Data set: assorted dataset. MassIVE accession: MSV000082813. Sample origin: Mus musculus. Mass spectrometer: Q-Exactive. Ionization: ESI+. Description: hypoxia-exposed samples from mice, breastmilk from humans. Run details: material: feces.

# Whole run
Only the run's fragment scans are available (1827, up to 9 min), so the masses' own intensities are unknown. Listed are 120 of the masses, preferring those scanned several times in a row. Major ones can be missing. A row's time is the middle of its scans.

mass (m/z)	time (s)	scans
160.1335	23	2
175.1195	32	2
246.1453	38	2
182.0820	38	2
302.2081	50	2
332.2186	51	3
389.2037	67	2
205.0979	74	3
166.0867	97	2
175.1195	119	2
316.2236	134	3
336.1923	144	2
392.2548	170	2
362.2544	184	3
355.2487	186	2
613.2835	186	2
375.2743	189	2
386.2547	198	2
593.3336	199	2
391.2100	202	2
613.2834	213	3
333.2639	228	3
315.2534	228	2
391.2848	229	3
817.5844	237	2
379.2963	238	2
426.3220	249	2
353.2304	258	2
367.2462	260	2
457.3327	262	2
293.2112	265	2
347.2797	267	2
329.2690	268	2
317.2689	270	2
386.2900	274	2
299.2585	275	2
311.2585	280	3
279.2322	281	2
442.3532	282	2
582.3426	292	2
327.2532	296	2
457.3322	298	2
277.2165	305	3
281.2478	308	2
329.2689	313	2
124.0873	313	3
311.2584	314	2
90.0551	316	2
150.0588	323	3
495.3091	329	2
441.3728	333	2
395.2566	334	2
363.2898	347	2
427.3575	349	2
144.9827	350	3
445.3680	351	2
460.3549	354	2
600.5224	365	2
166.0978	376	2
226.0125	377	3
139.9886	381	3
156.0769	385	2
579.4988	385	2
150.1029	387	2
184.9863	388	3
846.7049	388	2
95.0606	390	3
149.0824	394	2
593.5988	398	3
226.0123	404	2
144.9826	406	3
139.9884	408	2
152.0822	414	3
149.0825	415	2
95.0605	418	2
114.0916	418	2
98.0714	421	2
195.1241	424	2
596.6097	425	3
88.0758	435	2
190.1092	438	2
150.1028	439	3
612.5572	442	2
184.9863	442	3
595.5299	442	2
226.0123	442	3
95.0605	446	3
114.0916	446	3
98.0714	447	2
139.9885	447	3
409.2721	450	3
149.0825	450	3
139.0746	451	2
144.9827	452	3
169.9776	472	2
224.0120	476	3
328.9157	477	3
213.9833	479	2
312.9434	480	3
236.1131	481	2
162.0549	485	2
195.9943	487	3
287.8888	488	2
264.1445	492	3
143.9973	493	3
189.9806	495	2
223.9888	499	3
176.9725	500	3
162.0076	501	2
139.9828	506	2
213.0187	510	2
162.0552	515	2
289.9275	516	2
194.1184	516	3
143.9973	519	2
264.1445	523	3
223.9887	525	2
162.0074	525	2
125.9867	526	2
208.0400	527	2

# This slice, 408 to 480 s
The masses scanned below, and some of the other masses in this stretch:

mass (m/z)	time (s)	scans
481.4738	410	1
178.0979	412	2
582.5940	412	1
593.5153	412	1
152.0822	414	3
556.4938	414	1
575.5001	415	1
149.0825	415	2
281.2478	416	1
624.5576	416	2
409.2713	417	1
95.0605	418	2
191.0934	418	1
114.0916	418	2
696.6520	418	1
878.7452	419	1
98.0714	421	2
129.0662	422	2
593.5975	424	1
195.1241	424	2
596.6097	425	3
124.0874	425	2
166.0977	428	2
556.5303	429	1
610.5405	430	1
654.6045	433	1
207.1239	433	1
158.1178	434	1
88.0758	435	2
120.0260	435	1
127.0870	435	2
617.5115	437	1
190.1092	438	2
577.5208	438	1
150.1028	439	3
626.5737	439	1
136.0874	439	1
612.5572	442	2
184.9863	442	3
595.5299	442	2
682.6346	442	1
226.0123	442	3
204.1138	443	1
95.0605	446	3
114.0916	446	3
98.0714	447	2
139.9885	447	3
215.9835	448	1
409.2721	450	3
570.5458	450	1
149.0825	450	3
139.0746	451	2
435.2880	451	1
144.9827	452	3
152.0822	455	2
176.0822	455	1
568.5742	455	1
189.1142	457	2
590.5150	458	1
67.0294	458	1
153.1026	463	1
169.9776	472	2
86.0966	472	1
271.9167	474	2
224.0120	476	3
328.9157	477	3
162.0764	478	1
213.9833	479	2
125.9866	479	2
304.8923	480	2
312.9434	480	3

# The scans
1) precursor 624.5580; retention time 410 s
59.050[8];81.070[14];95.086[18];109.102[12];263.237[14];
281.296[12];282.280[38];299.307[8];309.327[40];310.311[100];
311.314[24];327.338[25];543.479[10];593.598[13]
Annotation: Best ion formula, uncertain: C38H74NO5+. Estimated probability 0.68.
Fragment ions:
- m/z 59.050 C3H7O+
- m/z 81.070 C6H9+
- m/z 95.086 C7H11+
- m/z 109.102 C8H13+
- m/z 263.237 C18H31O+
- m/z 282.280 C18H36NO+
- m/z 310.311 C20H40NO+
- m/z 543.479 C36H63O3+

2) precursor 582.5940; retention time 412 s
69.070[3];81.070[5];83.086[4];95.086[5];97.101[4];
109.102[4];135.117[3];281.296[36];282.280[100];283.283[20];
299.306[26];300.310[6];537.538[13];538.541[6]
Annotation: Tentatively N-[2-(hexadecanoylamino)ethyl]octadecanamide, CCCCCCCCCCCCCCCCCC(=O)NCCNC(=O)CCCCCCCCCCCCCCC or a related isomer (C36H72N2O2, [M+NH4]+). Estimated probability 0.61.
Fragment ions:
- m/z 81.070 C6H9+
- m/z 95.086 C7H11+
- m/z 281.296 C18H37N2+
- m/z 282.280 C18H36NO+
- m/z 299.306 C18H39N2O+
- m/z 537.538 C34H69N2O2+ loss of C2H7N

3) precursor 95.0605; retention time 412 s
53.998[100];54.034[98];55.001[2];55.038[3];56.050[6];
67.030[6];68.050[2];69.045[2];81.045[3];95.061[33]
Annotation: Composition C5H7N2+; not identified further.

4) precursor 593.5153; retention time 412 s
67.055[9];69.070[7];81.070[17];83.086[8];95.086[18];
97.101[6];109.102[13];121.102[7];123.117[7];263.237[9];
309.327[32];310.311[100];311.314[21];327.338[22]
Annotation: Best ion formula, uncertain: C37H69O5+. Much of the strong signal is not assigned to this ion.

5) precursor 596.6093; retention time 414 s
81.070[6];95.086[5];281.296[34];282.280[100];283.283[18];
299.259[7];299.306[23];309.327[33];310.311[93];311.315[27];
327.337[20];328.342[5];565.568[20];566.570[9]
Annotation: Tentatively N-[2-(heptadecanoylamino)ethyl]octadecanamide, CCCCCCCCCCCCCCCCCC(=O)NCCNC(=O)CCCCCCCCCCCCCCCC or a related isomer (C37H74N2O2, [M+NH4]+). Estimated probability 0.50.
Fragment ions:
- m/z 81.070 C6H9+
- m/z 95.086 C7H11+
- m/z 281.296 C18H37N2+
- m/z 282.280 C18H36NO+
- m/z 299.306 C18H39N2O+
- m/z 309.327 C20H41N2+
- m/z 310.311 C20H40NO+
- m/z 327.337 C20H43N2O+
- m/z 565.568 C36H73N2O2+ loss of CH5N

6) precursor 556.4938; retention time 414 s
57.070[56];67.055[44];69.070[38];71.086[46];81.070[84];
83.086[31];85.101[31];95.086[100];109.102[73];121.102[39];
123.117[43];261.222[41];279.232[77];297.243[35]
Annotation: C33H66NO5+; most likely C33H62O5 as [M+NH4]+. No structure assigned. Estimated probability 0.75.
Fragment ions:
- m/z 57.070 C4H9+
- m/z 67.055 C5H7+
- m/z 69.070 C5H9+
- m/z 71.086 C5H11+
- m/z 81.070 C6H9+
- m/z 83.086 C6H11+
- m/z 85.101 C6H13+
- m/z 95.086 C7H11+
- m/z 109.102 C8H13+
- m/z 123.117 C9H15+
- m/z 261.222 C18H29O+
- m/z 279.232 C18H31O2+
- m/z 297.243 C18H33O3+

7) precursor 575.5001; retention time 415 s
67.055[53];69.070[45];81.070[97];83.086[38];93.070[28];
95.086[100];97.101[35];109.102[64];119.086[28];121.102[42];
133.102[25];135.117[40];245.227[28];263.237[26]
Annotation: Fragments with one fitting formula: 133.102 C10H13+, 119.086 C9H11+, 109.102 C8H13+, 97.101 C7H13+, 95.086 C7H11+, 93.070 C7H9+, 83.086 C6H11+, 81.070 C6H9+, 69.070 C5H9+, 67.055 C5H7+. Formula: undetermined. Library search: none.

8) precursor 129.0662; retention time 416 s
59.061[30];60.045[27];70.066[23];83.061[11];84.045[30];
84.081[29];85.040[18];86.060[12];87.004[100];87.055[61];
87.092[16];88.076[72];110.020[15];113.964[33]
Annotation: Best ion formula, uncertain: C5H9N2O2+. Much of the strong signal is not assigned to this ion.

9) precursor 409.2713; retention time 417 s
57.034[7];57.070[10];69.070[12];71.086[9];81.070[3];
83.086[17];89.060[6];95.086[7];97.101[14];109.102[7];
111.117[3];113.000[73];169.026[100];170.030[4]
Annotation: C20H42O6P+; most likely C20H41O6P as [M+H]+. No structure assigned. Estimated probability 0.90.
Chance of each structure for C20H41O6P [M+H]+:
- CCCCCCCCCCCCCCCC1OCC(COP(=O)(O)OC)O1 (in silico) (19%)
- other (81%)
Fragment ions:
- m/z 57.034 C3H5O+
- m/z 57.070 C4H9+
- m/z 69.070 C5H9+
- m/z 71.086 C5H11+
- m/z 83.086 C6H11+
- m/z 89.060 C4H9O2+
- m/z 95.086 C7H11+
- m/z 97.101 C7H13+
- m/z 109.102 C8H13+
- m/z 113.000 CH6O4P+
- m/z 169.026 C4H10O5P+

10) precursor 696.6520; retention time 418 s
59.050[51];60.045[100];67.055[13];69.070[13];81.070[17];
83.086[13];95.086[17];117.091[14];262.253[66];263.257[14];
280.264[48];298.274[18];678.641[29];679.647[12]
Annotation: Composition C43H86NO5+; not identified further. Estimated probability 0.98. Class: Sphingolipids.
Fragment ions:
- m/z 59.050 C3H7O+
- m/z 60.045 C2H6NO+
- m/z 67.055 C5H7+
- m/z 69.070 C5H9+
- m/z 81.070 C6H9+
- m/z 83.086 C6H11+
- m/z 95.086 C7H11+
- m/z 117.091 C6H13O2+
- m/z 262.253 C18H32N+
- m/z 280.264 C18H34NO+
- m/z 298.274 C18H36NO2+
- m/z 678.641 C43H84NO4+ loss of H2O

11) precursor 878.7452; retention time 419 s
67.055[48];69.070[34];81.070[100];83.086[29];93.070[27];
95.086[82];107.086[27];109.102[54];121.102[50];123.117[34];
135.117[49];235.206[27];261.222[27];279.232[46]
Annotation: Fragments with one fitting formula: 123.117 C9H15+, 109.102 C8H13+, 107.086 C8H11+, 95.086 C7H11+, 93.070 C7H9+, 83.086 C6H11+, 81.070 C6H9+, 69.070 C5H9+, 67.055 C5H7+. Formula: undetermined. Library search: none.

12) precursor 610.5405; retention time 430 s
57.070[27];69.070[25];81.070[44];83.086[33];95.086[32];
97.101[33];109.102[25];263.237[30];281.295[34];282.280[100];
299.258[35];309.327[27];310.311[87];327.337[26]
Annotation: Composition C37H72NO5+; not identified further. Estimated probability 0.95.
Fragment ions:
- m/z 57.070 C4H9+
- m/z 69.070 C5H9+
- m/z 81.070 C6H9+
- m/z 83.086 C6H11+
- m/z 95.086 C7H11+
- m/z 97.101 C7H13+
- m/z 109.102 C8H13+
- m/z 263.237 C18H31O+
- m/z 282.280 C18H36NO+
- m/z 299.258 C18H35O3+
- m/z 310.311 C20H40NO+

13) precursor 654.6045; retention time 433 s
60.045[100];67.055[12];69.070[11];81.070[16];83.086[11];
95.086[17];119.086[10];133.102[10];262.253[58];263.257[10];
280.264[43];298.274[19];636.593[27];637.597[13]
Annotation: C40H80NO5+; most likely C40H79NO5 as [M+H]+. No structure assigned. Estimated probability 0.99. Class: Sphingolipids.
Fragment ions:
- m/z 60.045 C2H6NO+
- m/z 67.055 C5H7+
- m/z 69.070 C5H9+
- m/z 81.070 C6H9+
- m/z 83.086 C6H11+
- m/z 95.086 C7H11+
- m/z 119.086 C9H11+
- m/z 133.102 C10H13+
- m/z 262.253 C18H32N+
- m/z 280.264 C18H34NO+
- m/z 298.274 C18H36NO2+
- m/z 636.593 C40H78NO4+ loss of H2O

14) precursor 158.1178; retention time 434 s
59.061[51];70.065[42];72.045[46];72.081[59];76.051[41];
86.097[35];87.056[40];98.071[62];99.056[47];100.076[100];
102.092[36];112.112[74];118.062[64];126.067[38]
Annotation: C8H16NO2+; most likely C8H15NO2 as [M+H]+. No structure assigned. Estimated probability 0.91.
Fragment ions:
- m/z 70.065 C4H8N+ loss of C4H8O2
- m/z 72.045 C3H6NO+ loss of C5H10O
- m/z 72.081 C4H10N+ loss of C4H6O2
- m/z 86.097 C5H12N+ loss of C3H4O2
- m/z 100.076 C5H10NO+ loss of C3H6O
- m/z 102.092 C5H12NO+ loss of C3H4O
- m/z 112.112 C7H14N+ loss of CH2O2

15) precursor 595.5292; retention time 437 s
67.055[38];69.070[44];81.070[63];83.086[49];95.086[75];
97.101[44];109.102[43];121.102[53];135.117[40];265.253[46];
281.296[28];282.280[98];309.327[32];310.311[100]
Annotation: Best ion formula, uncertain: C37H71O5+. Estimated probability 0.71.
Fragment ions:
- m/z 67.055 C5H7+
- m/z 69.070 C5H9+
- m/z 81.070 C6H9+
- m/z 83.086 C6H11+
- m/z 95.086 C7H11+
- m/z 97.101 C7H13+
- m/z 109.102 C8H13+
- m/z 265.253 C18H33O+

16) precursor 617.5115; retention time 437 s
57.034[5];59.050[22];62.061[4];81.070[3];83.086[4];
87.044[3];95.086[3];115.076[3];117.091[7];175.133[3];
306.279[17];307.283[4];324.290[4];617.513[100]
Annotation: Best ion formula, uncertain: C37H70NaO5+.
Fragment ions:
- m/z 57.034 C3H5O+
- m/z 59.050 C3H7O+
- m/z 81.070 C6H9+
- m/z 83.086 C6H11+
- m/z 87.044 C4H7O2+
- m/z 95.086 C7H11+
- m/z 115.076 C6H11O2+
- m/z 117.091 C6H13O2+
- m/z 175.133 C9H19O3+
- m/z 617.513 C37H70NaO5+ precursor

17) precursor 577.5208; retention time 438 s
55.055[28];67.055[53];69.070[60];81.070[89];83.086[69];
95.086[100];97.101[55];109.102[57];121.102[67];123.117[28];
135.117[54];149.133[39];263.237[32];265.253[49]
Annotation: Composition C37H69O4+; not identified further. Estimated probability 0.99. Class: Fatty Acyls.
Fragment ions:
- m/z 55.055 C4H7+
- m/z 67.055 C5H7+
- m/z 69.070 C5H9+
- m/z 81.070 C6H9+
- m/z 83.086 C6H11+
- m/z 95.086 C7H11+
- m/z 97.101 C7H13+
- m/z 109.102 C8H13+
- m/z 123.117 C9H15+
- m/z 149.133 C11H17+
- m/z 263.237 C18H31O+
- m/z 265.253 C18H33O+

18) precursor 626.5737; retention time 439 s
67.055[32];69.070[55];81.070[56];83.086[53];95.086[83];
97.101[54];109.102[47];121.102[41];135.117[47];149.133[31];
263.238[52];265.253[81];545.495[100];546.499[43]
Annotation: Best ion formula, uncertain: C38H76NO5+.
Fragment ions:
- m/z 67.055 C5H7+
- m/z 69.070 C5H9+
- m/z 81.070 C6H9+
- m/z 83.086 C6H11+
- m/z 95.086 C7H11+
- m/z 97.101 C7H13+
- m/z 109.102 C8H13+
- m/z 149.133 C11H17+
- m/z 263.238 C18H31O+
- m/z 265.253 C18H33O+
- m/z 545.495 C36H65O3+

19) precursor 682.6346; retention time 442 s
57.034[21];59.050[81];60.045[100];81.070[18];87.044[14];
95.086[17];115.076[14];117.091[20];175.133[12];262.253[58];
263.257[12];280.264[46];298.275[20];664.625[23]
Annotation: C42H84NO5+; most likely C42H83NO5 as [M+H]+. No structure assigned. Estimated probability 0.98.
Fragment ions:
- m/z 57.034 C3H5O+
- m/z 59.050 C3H7O+
- m/z 60.045 C2H6NO+
- m/z 81.070 C6H9+
- m/z 87.044 C4H7O2+
- m/z 95.086 C7H11+
- m/z 115.076 C6H11O2+
- m/z 117.091 C6H13O2+
- m/z 175.133 C9H19O3+
- m/z 262.253 C18H32N+
- m/z 280.264 C18H34NO+
- m/z 298.275 C18H36NO2+
- m/z 664.625 C42H82NO4+ loss of H2O

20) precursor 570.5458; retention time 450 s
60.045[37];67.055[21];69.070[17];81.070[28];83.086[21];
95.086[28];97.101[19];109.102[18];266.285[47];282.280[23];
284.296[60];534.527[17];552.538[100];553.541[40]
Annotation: Lipid Cer 35:0;O3 (C35H71NO4, [M+H]+); chains and positions are not fixed. Estimated probability 0.94.
Fragment ions:
- m/z 60.045 C2H6NO+
- m/z 67.055 C5H7+
- m/z 69.070 C5H9+
- m/z 81.070 C6H9+
- m/z 83.086 C6H11+
- m/z 95.086 C7H11+
- m/z 97.101 C7H13+
- m/z 109.102 C8H13+
- m/z 266.285 C18H36N+
- m/z 282.280 C18H36NO+
- m/z 284.296 C18H38NO+
- m/z 534.527 C35H68NO2+ loss of 2 H2O
- m/z 552.538 C35H70NO3+ loss of H2O

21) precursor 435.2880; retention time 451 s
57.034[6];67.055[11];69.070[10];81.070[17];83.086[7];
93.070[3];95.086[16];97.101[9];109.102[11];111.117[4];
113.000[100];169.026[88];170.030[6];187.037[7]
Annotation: C22H44O6P+; most likely C22H43O6P as [M+H]+. No structure assigned. Estimated probability 0.98.
Chance of each structure for C22H43O6P [M+H]+:
- CCCCCCCCC=CCCCCCCC=COCC(O)COP(=O)(O)OC (in silico) (15%)
- other (85%)
Fragment ions:
- m/z 57.034 C3H5O+
- m/z 67.055 C5H7+
- m/z 69.070 C5H9+
- m/z 81.070 C6H9+
- m/z 83.086 C6H11+
- m/z 95.086 C7H11+
- m/z 97.101 C7H13+
- m/z 109.102 C8H13+
- m/z 111.117 C8H15+
- m/z 113.000 CH6O4P+
- m/z 169.026 C4H10O5P+
- m/z 187.037 C4H12O6P+

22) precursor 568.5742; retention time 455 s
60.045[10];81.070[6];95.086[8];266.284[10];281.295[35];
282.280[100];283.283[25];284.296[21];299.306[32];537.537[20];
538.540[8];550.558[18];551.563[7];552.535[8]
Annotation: Fragments with one fitting formula: 95.086 C7H11+, 81.070 C6H9+, 60.045 C2H6NO+. Formula: undetermined. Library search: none.

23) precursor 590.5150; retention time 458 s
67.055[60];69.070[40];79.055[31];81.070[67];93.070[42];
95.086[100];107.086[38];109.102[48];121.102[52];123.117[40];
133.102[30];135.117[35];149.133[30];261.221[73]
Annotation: C37H68NO4+; most likely C37H64O4 as [M+NH4]+. No structure assigned. Estimated probability 0.81.
Fragment ions:
- m/z 67.055 C5H7+
- m/z 69.070 C5H9+
- m/z 79.055 C6H7+
- m/z 81.070 C6H9+
- m/z 93.070 C7H9+
- m/z 95.086 C7H11+
- m/z 107.086 C8H11+
- m/z 109.102 C8H13+
- m/z 123.117 C9H15+
- m/z 133.102 C10H13+
- m/z 149.133 C11H17+
- m/z 261.221 C18H29O+

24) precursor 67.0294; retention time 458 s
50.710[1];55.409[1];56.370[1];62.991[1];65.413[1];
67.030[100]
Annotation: Best ion formula, uncertain: C3H3N2+. Possibly formed in the source.

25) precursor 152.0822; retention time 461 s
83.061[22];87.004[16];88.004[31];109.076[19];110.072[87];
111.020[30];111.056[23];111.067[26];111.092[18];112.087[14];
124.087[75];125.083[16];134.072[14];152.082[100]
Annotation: Composition C7H10N3O+; not identified further. Estimated probability 0.98.
Fragment ions:
- m/z 83.061 C4H7N2+ loss of C3H3NO
- m/z 109.076 C6H9N2+ loss of HNCO
- m/z 110.072 C5H8N3+ loss of C2H2O
- m/z 111.056 C5H7N2O+ loss of C2H3N
- m/z 124.087 C6H10N3+ loss of CO
- m/z 134.072 C7H8N3+ loss of H2O
- m/z 152.082 C7H10N3O+ precursor

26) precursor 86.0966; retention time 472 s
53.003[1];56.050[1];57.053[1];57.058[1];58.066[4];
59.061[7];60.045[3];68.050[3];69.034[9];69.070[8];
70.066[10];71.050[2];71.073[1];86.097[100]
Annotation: C5H12N+; most likely C5H11N as [M+H]+. No structure assigned.

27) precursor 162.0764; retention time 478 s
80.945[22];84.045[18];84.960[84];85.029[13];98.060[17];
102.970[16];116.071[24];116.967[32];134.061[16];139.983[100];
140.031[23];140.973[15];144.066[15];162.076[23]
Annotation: Composition C6H12NO4+; not identified further.

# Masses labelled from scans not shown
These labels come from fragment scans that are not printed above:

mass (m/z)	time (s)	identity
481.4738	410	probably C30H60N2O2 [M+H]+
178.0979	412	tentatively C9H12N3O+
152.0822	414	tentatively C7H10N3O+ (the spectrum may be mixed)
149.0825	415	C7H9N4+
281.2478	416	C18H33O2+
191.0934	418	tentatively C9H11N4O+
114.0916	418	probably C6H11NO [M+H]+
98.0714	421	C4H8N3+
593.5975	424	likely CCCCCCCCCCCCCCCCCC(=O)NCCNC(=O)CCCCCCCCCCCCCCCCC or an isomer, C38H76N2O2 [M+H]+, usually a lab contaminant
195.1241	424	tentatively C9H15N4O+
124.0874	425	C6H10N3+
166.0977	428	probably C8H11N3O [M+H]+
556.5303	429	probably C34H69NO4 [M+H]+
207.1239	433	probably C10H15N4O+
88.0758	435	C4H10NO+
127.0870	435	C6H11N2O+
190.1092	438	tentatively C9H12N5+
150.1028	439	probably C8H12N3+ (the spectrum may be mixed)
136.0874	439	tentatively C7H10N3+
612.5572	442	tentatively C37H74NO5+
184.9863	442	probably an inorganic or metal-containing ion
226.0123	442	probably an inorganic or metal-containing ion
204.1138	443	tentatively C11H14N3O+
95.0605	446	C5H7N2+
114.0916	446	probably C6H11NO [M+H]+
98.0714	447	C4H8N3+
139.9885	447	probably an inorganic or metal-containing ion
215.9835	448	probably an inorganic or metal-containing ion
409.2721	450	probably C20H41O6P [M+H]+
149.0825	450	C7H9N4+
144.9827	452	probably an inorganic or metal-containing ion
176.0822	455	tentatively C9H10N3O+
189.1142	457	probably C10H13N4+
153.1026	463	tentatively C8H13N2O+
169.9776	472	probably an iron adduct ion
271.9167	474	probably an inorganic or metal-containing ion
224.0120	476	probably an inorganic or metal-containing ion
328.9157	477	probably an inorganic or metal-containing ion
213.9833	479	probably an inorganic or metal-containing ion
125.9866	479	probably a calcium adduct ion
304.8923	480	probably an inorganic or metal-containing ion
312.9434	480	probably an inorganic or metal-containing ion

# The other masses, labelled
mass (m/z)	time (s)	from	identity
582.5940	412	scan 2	tentatively N-[2-(hexadecanoylamino)ethyl]octadecanamide or an isomer, C36H72N2O2 [M+NH4]+, usually a lab contaminant
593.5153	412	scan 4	tentatively C37H69O5+ (the spectrum may be mixed)
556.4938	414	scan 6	probably C33H62O5 [M+NH4]+
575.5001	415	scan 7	unknown
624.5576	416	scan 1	tentatively C38H74NO5+
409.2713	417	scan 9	probably C20H41O6P [M+H]+
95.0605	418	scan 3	probably C5H7N2+
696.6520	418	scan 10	C43H86NO5+
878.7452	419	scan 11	unknown
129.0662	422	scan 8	tentatively C5H9N2O2+ (the spectrum may be mixed)
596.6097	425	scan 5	tentatively N-[2-(heptadecanoylamino)ethyl]octadecanamide or an isomer, C37H74N2O2 [M+NH4]+, usually a lab contaminant
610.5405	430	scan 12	C37H72NO5+
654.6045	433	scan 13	probably C40H79NO5 [M+H]+
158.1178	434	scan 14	probably C8H15NO2 [M+H]+
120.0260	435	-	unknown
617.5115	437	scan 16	tentatively C37H70NaO5+
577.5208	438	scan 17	C37H69O4+
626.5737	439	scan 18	tentatively C38H76NO5+
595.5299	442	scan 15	tentatively C37H71O5+
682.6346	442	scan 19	probably C42H83NO5 [M+H]+
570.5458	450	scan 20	Cer 35:0;O3, C35H71NO4 [M+H]+
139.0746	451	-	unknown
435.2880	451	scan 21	probably C22H43O6P [M+H]+
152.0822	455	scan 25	C7H10N3O+
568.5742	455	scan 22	unknown
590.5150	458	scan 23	probably C37H64O4 [M+NH4]+
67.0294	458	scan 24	tentatively C3H3N2+
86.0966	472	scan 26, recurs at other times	probably C5H11N [M+H]+ (perhaps background, or a peak's tail)
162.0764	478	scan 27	probably C6H12NO4+